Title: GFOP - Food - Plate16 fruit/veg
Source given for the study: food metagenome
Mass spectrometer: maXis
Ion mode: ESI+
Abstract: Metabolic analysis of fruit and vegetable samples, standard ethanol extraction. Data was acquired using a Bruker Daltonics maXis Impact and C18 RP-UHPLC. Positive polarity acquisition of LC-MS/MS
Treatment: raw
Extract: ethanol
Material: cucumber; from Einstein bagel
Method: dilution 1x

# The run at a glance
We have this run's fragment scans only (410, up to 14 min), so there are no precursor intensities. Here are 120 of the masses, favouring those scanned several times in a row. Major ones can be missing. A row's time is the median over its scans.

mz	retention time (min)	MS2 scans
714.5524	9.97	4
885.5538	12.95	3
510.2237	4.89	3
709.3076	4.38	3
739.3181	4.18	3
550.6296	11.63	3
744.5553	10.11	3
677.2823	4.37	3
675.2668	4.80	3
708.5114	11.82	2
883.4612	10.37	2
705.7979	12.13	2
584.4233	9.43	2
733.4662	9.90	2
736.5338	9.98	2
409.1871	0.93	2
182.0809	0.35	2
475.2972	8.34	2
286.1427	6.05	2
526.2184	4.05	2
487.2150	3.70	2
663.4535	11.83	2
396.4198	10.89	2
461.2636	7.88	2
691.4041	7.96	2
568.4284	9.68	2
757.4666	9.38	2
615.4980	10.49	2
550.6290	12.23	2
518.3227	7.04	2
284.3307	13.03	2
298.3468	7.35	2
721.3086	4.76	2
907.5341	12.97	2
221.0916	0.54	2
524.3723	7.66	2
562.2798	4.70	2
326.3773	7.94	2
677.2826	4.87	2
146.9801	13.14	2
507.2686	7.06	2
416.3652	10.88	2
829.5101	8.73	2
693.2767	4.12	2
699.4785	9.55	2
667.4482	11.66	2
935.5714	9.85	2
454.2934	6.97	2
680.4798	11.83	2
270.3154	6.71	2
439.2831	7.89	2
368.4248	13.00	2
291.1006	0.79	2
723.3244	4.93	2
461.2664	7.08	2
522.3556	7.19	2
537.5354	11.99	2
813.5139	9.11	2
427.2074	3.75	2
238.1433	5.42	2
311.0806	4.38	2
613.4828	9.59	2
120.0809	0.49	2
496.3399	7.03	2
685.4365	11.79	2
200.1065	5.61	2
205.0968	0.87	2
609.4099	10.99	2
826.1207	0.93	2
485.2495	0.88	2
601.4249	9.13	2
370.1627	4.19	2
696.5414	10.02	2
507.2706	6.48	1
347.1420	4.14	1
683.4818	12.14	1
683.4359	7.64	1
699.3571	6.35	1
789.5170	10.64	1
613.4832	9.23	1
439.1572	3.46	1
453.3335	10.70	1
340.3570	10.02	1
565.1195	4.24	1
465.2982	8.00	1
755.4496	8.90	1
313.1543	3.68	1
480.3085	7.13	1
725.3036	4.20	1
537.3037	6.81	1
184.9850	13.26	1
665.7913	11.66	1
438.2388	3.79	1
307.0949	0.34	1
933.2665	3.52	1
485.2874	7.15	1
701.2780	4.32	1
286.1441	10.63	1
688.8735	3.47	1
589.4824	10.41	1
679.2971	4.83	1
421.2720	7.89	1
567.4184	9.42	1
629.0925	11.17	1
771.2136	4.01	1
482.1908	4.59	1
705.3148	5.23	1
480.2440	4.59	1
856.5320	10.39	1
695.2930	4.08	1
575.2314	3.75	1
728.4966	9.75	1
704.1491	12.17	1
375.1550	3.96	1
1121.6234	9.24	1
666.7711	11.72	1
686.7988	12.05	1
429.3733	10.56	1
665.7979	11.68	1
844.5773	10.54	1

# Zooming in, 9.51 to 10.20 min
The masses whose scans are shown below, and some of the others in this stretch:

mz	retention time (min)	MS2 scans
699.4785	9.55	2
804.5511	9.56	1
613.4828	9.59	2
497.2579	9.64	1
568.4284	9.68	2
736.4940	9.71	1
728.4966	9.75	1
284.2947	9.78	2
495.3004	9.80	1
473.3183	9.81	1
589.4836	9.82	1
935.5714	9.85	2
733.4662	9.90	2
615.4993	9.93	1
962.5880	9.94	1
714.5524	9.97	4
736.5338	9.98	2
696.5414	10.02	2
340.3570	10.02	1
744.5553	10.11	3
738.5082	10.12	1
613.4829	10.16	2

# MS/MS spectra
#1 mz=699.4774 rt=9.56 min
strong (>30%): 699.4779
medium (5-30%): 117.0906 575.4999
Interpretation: Best ion formula, uncertain: C39H70O8P+. What was isolated is the M+2 isotope of that ion.

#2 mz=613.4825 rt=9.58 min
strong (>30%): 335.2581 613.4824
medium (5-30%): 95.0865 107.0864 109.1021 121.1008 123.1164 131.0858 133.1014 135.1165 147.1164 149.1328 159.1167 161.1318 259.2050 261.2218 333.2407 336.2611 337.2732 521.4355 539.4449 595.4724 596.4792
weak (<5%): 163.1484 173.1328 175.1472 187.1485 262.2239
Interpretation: The ion is C39H65O5+. Class: Glycerolipids.
Peak assignments: 95.0865 C7H11+; 107.0864 C8H11+; 109.1021 C8H13+; 121.1008 C9H13+; 123.1164 C9H15+; 131.0858 C10H11+; 133.1014 C10H13+; 135.1165 C10H15+; 147.1164 C11H15+; 149.1328 C11H17+; 159.1167 C12H15+; 161.1318 C12H17+; 163.1484 C12H19+; 173.1328 C13H17+; 175.1472 C13H19+; 187.1485 C14H19+; 259.2050 C18H27O+; 261.2218 C18H29O+; 333.2407 C21H33O3+; 335.2581 C21H35O3+; 337.2732 C21H37O3+; 521.4355 C36H57O2+; 539.4449 C36H59O3+; 595.4724 C39H63O4+; 596.4792 C39H64O4+•; 613.4824 precursor

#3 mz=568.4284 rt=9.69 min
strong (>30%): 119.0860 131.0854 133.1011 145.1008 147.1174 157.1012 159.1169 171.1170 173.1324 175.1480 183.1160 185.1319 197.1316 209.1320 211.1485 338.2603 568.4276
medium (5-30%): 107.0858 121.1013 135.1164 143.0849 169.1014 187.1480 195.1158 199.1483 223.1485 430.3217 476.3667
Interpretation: Fragments with one fitting formula: 173.1324 C13H17+, 171.1170 C13H15+, 169.1014 C13H13+, 159.1169 C12H15+, 157.1012 C12H13+, 147.1174 C11H15+, 145.1008 C11H13+, 143.0849 C11H11+, 135.1164 C10H15+, 133.1011 C10H13+, 131.0854 C10H11+, 121.1013 C9H13+, 119.0860 C9H11+, 107.0858 C8H11+.

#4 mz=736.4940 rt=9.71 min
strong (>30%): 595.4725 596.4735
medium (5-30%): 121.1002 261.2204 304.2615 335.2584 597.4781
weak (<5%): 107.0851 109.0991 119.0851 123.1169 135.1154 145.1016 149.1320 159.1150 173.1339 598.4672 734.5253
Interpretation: [M+H]+ of PE 36:6, C41H70NO8P (rule-based lipid annotation). Sum composition; the individual chains are not resolved.
Peak assignments: 261.2204 C18H29O+; 335.2584 C21H35O3+; 595.4725 C39H63O4+

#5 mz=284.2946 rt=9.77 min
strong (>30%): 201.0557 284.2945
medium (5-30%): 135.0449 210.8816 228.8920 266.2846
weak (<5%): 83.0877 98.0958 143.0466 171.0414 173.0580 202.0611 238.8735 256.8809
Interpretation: Best ion formula, uncertain: C18H38NO+.

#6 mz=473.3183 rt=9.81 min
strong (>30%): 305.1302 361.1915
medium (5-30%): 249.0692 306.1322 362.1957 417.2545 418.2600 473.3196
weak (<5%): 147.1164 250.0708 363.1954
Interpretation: C29H46O3P+; most likely C29H45O3P as [M+H]+. No structure assigned. Class: Benzene and substituted derivatives.
Peak assignments: 305.1302 C17H22O3P+; 361.1915 C21H30O3P+; 417.2545 C25H38O3P+; 473.3196 precursor
Ranked candidates for C29H45O3P [M+H]+: CC(C)(C)c1ccc(OP(C)(=O)Oc2ccc(C(C)(C)C)cc2C(C)(C)C)c(C(C)(C)C)c1, p=25%; bis(2,4-ditert-butylphenyl) methyl phosphite, COP(Oc1ccc(C(C)(C)C)cc1C(C)(C)C)Oc1ccc(C(C)(C)C)cc1C(C)(C)C, p=14%; Cc1cc(C(C)(C)C)c(OP(O)Oc2ccc(C(C)(C)C)cc2C(C)(C)C)c(C(C)(C)C)c1, p=11%; something else, p=50%

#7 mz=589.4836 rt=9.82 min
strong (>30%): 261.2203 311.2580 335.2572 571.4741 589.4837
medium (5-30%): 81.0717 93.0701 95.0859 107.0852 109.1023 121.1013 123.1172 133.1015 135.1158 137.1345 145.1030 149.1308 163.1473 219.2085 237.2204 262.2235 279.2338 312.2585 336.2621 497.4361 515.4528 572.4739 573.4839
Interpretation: C37H65O5+; most likely C37H64O5 as [M+H]+. No structure assigned. Class: Glycerolipids.
Peak assignments: 93.0701 C7H9+; 95.0859 C7H11+; 107.0852 C8H11+; 121.1013 C9H13+; 123.1172 C9H15+; 133.1015 C10H13+; 163.1473 C12H19+; 237.2204 C16H29O+; 261.2203 C18H29O+; 311.2580 C19H35O3+; 335.2572 C21H35O3+; 497.4361 C34H57O2+; 571.4741 C37H63O4+; 589.4837 precursor

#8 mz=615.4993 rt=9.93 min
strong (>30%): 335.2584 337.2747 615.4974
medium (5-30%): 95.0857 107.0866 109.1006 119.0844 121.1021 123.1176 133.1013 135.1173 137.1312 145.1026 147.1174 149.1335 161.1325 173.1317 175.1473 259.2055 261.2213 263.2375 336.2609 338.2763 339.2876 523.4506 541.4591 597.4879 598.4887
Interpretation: Best ion formula, uncertain: C39H67O5+.
Peak assignments: 95.0857 C7H11+; 107.0866 C8H11+; 109.1006 C8H13+; 121.1021 C9H13+; 123.1176 C9H15+; 133.1013 C10H13+; 135.1173 C10H15+; 147.1174 C11H15+; 149.1335 C11H17+; 161.1325 C12H17+; 173.1317 C13H17+; 175.1473 C13H19+; 259.2055 C18H27O+; 261.2213 C18H29O+; 263.2375 C18H31O+; 335.2584 C21H35O3+; 337.2747 C21H37O3+; 339.2876 C21H39O3+; 523.4506 C36H59O2+; 541.4591 C36H61O3+; 597.4879 C39H65O4+; 615.4974 precursor

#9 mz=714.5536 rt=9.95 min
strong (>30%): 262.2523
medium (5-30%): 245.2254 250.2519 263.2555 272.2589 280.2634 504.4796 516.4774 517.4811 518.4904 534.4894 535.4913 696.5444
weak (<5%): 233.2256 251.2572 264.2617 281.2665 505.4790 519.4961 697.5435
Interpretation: Tentatively the lipid HexCer 34:2;O3 (C40H75NO9, [M+H]+).
Peak assignments: 233.2256 C17H29+; 245.2254 C18H29+; 250.2519 C17H32N+; 262.2523 C18H32N+; 272.2589 C16H34NO2+; 280.2634 C18H34NO+; 504.4796 C33H62NO2+; 516.4774 C34H62NO2+; 518.4904 C34H64NO2+; 534.4894 C34H64NO3+; 696.5444 C40H74NO8+

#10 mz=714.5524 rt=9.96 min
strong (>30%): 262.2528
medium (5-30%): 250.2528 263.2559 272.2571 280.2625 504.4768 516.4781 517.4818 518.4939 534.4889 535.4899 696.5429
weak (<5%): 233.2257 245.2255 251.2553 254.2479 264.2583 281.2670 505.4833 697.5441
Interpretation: Tentatively the lipid HexCer 34:2;O3 (C40H75NO9, [M+H]+).
Peak assignments: 233.2257 C17H29+; 245.2255 C18H29+; 250.2528 C17H32N+; 262.2528 C18H32N+; 272.2571 C16H34NO2+; 280.2625 C18H34NO+; 504.4768 C33H62NO2+; 516.4781 C34H62NO2+; 518.4939 C34H64NO2+; 534.4889 C34H64NO3+; 696.5429 C40H74NO8+

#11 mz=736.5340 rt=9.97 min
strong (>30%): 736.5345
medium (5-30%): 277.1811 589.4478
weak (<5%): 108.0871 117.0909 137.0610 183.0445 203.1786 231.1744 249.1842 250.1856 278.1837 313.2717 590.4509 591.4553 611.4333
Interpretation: Appears at about the same time as scan 9, and the two masses fit one molecule, C40H75NO9, as [M+H]+ there and [M+Na]+ here. Tentatively the lipid HexCer 34:2;O3 (C40H75NO9, [M+Na]+). This ion alone may not settle the call.
Peak assignments: 117.0909 C6H13O2+; 183.0445 C12H7O2+; 203.1786 C15H23+; 231.1744 C16H23O+; 249.1842 C16H25O2+; 277.1811 C17H25O3+; 736.5345 precursor

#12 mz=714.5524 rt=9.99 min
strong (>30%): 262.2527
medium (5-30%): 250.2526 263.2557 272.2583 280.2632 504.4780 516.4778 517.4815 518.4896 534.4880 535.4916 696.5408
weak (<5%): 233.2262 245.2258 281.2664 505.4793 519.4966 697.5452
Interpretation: Tentatively the lipid HexCer 34:2;O3 (C40H75NO9, [M+H]+).
Peak assignments: 233.2262 C17H29+; 245.2258 C18H29+; 250.2526 C17H32N+; 262.2527 C18H32N+; 272.2583 C16H34NO2+; 280.2632 C18H34NO+; 504.4780 C33H62NO2+; 516.4778 C34H62NO2+; 534.4880 C34H64NO3+; 696.5408 C40H74NO8+

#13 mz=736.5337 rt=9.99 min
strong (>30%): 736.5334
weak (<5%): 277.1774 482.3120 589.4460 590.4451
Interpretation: Comes out with scan 9, and the two masses fit one molecule, C40H75NO9, as [M+H]+ there and [M+Na]+ here. Tentatively the lipid HexCer 34:2;O3 (C40H75NO9, [M+Na]+). This ion alone may not settle the call.
Peak assignments: 277.1774 C15H26NaO3+; 482.3120 C26H44NO7+; 589.4460 C34H62NaO6+; 736.5334 precursor

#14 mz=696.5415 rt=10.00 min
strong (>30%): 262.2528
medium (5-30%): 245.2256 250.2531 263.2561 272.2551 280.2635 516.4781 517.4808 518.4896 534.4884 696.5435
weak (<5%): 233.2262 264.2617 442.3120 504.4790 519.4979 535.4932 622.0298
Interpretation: Elutes with scan 9, and the two masses fit one molecule, C40H75NO9, as [M+H]+ there and [M+H-H2O]+ here. The ion is then C40H74NO8+.
Peak assignments: 245.2256 C18H29+; 250.2531 C17H32N+; 262.2528 C18H32N+; 280.2635 C18H34NO+; 504.4790 C33H62NO2+; 516.4781 C34H62NO2+; 534.4884 C34H64NO3+; 696.5435 precursor

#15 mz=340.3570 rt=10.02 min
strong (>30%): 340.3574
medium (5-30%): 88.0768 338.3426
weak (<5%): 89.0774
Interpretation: Best ion formula, uncertain: C22H46NO+.

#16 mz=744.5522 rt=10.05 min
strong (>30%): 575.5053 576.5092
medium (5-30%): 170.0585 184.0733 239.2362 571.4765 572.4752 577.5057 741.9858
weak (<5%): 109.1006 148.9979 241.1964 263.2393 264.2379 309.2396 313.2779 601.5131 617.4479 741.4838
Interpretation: C41H79NO8P+; most likely C41H78NO8P as [M+H]+. No structure assigned. Class: Glycerophospholipids.
Peak assignments: 170.0585 C4H13NO4P+; 184.0733 C5H15NO4P+; 239.2362 C16H31O+; 575.5053 C37H67O4+
Ranked candidates for C41H78NO8P [M+H]+: CCCCCC=CCC=CCCCCCCCC(=O)OC(COC(=O)CCCCCCCCCCCCCCC)COP(=O)(O)OCCN(C)C, p=19%; CCCCCC=CCC=CCCCCCCCC(=O)OCC(COP(=O)(O)OCCN(C)C)OC(=O)CCCCCCCCCCCCCCC, p=18%; CCCCC=CCCCCCCCC(=O)OCC(COP(=O)(O)OCCN(C)C)OC(=O)CCCCCCCCCC=CCCCCCCCC, p=5%; something else, p=58%

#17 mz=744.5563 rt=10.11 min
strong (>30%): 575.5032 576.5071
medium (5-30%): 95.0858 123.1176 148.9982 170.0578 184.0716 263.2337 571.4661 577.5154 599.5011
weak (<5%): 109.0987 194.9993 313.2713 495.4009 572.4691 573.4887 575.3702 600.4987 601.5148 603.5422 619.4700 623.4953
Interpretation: C41H79NO8P+; most likely C41H78NO8P as [M+H]+. No structure assigned. Class: Glycerophospholipids. This scan alone may not settle the call.
Peak assignments: 95.0858 C7H11+; 123.1176 C9H15+; 170.0578 C4H13NO4P+; 575.5032 C37H67O4+; 599.5011 C39H67O4+
Ranked candidates for C41H78NO8P [M+H]+: CCCCCC=CCC=CCCCCCCCC(=O)OCC(COP(=O)(O)OCCN(C)C)OC(=O)CCCCCCCCCCCCCCC, p=21%; CCCCCC=CCC=CCCCCCCCC(=O)OC(COC(=O)CCCCCCCCCCCCCCC)COP(=O)(O)OCCN(C)C, p=16%; CCCCC=CCCCCCCCC(=O)OCC(COP(=O)(O)OCCN(C)C)OC(=O)CCCCCCCCCC=CCCCCCCCC, p=3%; something else, p=60%

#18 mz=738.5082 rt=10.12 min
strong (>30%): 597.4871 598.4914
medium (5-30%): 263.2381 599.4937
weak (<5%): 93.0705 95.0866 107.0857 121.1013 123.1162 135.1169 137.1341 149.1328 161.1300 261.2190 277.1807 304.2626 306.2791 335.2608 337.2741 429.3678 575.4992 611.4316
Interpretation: Level 3: PE 36:5 | C41H72NO8P | [M+H]+.
Peak assignments: 121.1013 C9H13+; 263.2381 C18H31O+; 337.2741 C21H37O3+; 597.4871 C39H65O4+

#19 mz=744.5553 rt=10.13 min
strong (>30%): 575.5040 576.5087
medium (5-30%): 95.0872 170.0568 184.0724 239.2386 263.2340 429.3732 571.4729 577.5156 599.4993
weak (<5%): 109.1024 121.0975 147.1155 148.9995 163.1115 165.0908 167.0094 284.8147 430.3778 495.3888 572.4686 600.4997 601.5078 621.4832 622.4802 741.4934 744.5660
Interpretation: C41H79NO8P+; most likely C41H78NO8P as [M+H]+. No structure assigned. Class: Glycerophospholipids.
Peak assignments: 170.0568 C4H13NO4P+; 184.0724 C5H15NO4P+; 429.3732 C29H49O2+; 575.5040 C37H67O4+; 600.4997 C38H66NO4+
Ranked candidates for C41H78NO8P [M+H]+: CCCCCC=CCC=CCCCCCCCC(=O)OCC(COP(=O)(O)OCCN(C)C)OC(=O)CCCCCCCCCCCCCCC, p=26%; CCCCCC=CCC=CCCCCCCCC(=O)OC(COC(=O)CCCCCCCCCCCCCCC)COP(=O)(O)OCCN(C)C, p=20%; CCCCC=CCCCCCCCC(=O)OCC(COP(=O)(O)OCCN(C)C)OC(=O)CCCCCCCCCC=CCCCCCCCC, p=4%; something else, p=50%

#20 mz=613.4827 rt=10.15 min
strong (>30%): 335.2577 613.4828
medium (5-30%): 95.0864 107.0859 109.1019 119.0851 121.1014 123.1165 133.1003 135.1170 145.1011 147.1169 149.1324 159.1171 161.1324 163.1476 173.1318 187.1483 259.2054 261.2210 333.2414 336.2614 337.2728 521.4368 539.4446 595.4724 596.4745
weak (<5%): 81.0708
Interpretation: The ion is C39H65O5+. Class: Glycerolipids.
Peak assignments: 81.0708 C6H9+; 95.0864 C7H11+; 107.0859 C8H11+; 109.1019 C8H13+; 119.0851 C9H11+; 121.1014 C9H13+; 123.1165 C9H15+; 133.1003 C10H13+; 135.1170 C10H15+; 145.1011 C11H13+; 147.1169 C11H15+; 149.1324 C11H17+; 159.1171 C12H15+; 161.1324 C12H17+; 163.1476 C12H19+; 173.1318 C13H17+; 187.1483 C14H19+; 259.2054 C18H27O+; 261.2210 C18H29O+; 333.2414 C21H33O3+; 335.2577 C21H35O3+; 337.2728 C21H37O3+; 521.4368 C36H57O2+; 539.4446 C36H59O3+; 595.4724 C39H63O4+; 613.4828 precursor

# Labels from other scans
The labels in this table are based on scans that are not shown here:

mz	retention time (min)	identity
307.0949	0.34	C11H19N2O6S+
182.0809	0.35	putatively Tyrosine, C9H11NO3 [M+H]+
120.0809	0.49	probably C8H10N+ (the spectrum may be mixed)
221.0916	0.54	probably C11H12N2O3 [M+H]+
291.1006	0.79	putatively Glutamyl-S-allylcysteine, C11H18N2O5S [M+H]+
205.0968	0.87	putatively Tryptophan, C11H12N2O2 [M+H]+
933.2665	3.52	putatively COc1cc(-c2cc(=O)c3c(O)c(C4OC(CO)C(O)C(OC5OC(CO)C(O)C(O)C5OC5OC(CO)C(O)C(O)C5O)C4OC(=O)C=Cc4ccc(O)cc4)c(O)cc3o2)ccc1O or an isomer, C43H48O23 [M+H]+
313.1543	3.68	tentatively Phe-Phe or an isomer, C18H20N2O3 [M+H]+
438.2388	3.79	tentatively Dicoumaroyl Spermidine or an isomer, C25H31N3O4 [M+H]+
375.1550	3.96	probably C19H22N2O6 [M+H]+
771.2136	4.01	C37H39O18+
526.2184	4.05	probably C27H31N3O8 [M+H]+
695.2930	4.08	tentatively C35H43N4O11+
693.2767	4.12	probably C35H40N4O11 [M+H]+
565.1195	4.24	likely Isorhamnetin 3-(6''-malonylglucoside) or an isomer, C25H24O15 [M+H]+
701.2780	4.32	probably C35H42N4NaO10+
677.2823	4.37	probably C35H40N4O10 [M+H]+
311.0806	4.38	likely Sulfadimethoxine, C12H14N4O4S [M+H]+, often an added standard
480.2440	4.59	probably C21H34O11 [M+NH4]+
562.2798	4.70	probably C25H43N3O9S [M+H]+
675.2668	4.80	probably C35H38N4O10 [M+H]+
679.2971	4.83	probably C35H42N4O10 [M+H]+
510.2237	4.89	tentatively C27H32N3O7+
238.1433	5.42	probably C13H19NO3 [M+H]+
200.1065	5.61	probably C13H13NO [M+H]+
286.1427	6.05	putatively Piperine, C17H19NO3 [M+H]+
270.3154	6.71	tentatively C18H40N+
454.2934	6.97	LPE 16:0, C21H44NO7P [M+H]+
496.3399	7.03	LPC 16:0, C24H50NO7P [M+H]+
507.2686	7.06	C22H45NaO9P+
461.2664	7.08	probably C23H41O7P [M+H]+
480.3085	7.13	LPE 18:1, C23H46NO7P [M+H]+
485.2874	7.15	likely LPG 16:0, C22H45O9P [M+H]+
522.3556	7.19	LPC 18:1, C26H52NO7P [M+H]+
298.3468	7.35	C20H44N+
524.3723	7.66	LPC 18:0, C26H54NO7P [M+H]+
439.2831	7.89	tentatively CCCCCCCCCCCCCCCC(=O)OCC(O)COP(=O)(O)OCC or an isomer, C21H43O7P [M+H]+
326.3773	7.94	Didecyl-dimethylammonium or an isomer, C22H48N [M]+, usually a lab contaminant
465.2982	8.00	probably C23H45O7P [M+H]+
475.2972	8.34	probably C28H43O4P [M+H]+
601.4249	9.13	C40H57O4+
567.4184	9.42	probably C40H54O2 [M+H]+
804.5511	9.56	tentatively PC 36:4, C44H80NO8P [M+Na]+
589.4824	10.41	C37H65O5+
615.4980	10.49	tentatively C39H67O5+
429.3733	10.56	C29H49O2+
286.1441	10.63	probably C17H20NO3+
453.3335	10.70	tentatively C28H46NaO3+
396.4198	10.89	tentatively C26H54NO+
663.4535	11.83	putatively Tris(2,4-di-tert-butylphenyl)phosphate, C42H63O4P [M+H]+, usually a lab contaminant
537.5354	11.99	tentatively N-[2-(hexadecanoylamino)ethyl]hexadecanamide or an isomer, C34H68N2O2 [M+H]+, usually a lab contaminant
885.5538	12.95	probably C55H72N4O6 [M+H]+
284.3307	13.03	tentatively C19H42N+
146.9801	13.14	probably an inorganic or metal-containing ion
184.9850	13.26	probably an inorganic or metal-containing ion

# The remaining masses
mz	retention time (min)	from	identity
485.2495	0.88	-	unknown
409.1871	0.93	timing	probably [2M+H]+ of the molecule that gives 205.0968 (putatively Tryptophan)
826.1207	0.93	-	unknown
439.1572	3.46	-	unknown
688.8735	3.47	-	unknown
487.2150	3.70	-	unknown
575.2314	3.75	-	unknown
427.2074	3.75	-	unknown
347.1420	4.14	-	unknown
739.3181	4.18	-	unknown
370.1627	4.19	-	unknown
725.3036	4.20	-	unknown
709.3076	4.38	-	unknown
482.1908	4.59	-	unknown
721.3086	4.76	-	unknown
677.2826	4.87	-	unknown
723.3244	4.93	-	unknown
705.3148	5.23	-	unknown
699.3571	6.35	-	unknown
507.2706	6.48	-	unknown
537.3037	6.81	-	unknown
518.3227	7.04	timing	probably [M+Na]+ of the molecule that gives 496.3399 (LPC 16:0)
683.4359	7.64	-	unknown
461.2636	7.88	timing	probably [M+Na]+ of the molecule that gives 439.2831 (tentatively CCCCCCCCCCCCCCCC(=O)OCC(O)COP(=O)(O)OCC or an isomer)
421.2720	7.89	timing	probably [M+H-H2O]+ of the molecule that gives 439.2831 (tentatively CCCCCCCCCCCCCCCC(=O)OCC(O)COP(=O)(O)OCC or an isomer)
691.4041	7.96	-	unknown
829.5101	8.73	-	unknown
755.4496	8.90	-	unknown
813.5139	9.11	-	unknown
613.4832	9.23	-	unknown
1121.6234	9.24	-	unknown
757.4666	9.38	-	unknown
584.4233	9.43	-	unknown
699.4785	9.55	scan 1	perhaps an isotope peak of C39H70O8P+
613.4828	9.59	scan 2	C39H65O5+
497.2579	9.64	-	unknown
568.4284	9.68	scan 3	unknown
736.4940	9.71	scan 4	PE 36:6, C41H70NO8P [M+H]+
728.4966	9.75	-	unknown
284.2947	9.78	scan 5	tentatively C18H38NO+
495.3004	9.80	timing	probably [M+Na]+ of the molecule that gives 473.3183 (C29H45O3P)
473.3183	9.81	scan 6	probably C29H45O3P [M+H]+
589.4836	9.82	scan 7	probably C37H64O5 [M+H]+
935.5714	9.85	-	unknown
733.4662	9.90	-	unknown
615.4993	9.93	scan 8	tentatively C39H67O5+
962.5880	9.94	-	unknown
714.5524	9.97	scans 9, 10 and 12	tentatively HexCer 34:2;O3, C40H75NO9 [M+H]+
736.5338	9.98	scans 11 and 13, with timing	probably [M+Na]+ of the molecule that gives 714.5524 (tentatively HexCer 34:2;O3)
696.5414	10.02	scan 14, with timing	probably [M+H-H2O]+ of the molecule that gives 714.5524 (tentatively HexCer 34:2;O3)
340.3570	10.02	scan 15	tentatively C22H46NO+
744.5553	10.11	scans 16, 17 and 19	probably C41H78NO8P [M+H]+
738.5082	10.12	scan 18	PE 36:5, C41H72NO8P [M+H]+
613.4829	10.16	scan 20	C39H65O5+
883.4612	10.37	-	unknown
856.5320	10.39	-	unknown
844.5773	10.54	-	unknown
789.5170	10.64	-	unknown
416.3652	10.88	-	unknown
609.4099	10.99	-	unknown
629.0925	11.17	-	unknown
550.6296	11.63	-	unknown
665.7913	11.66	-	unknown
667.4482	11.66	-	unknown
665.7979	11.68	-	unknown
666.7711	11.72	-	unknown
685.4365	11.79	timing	probably [M+Na]+ of the molecule that gives 663.4535 (putatively Tris(2,4-di-tert-butylphenyl)phosphate), usually a lab contaminant
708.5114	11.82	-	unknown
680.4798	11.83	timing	probably [M+NH4]+ of the molecule that gives 663.4535 (putatively Tris(2,4-di-tert-butylphenyl)phosphate), usually a lab contaminant
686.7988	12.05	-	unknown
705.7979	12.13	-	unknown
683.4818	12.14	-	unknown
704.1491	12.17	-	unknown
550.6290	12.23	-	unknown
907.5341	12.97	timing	probably [M+Na]+ of the molecule that gives 885.5538 (C55H72N4O6)
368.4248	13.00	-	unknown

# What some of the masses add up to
- At 0.87 min, 2 masses probably come from one molecule, putatively Tryptophan (C11H12N2O2): 205.0968 [M+H]+ and 409.1871 [2M+H]+.
- At 7.03 min, 2 masses probably come from one molecule, LPC 16:0 (C24H50NO7P): 496.3399 [M+H]+ and 518.3227 [M+Na]+.
- At 7.89 min, 3 masses probably come from one molecule, tentatively CCCCCCCCCCCCCCCC(=O)OCC(O)COP(=O)(O)OCC or an isomer (C21H43O7P): 439.2831 [M+H]+, 461.2636 [M+Na]+ and 421.2720 [M+H-H2O]+.
- At 9.81 min, 2 masses probably come from one molecule, C29H45O3P: 473.3183 [M+H]+ and 495.3004 [M+Na]+.
- At 9.97 min, 3 masses probably come from one molecule, tentatively HexCer 34:2;O3 (C40H75NO9): 714.5524 [M+H]+, 736.5338 [M+Na]+ and 696.5414 [M+H-H2O]+.
- At 11.83 min, 3 masses probably come from one molecule, putatively Tris(2,4-di-tert-butylphenyl)phosphate (C42H63O4P), usually a lab contaminant: 663.4535 [M+H]+, 685.4365 [M+Na]+ and 680.4798 [M+NH4]+.
- At 12.95 min, 2 masses probably come from one molecule, C55H72N4O6: 885.5538 [M+H]+ and 907.5341 [M+Na]+.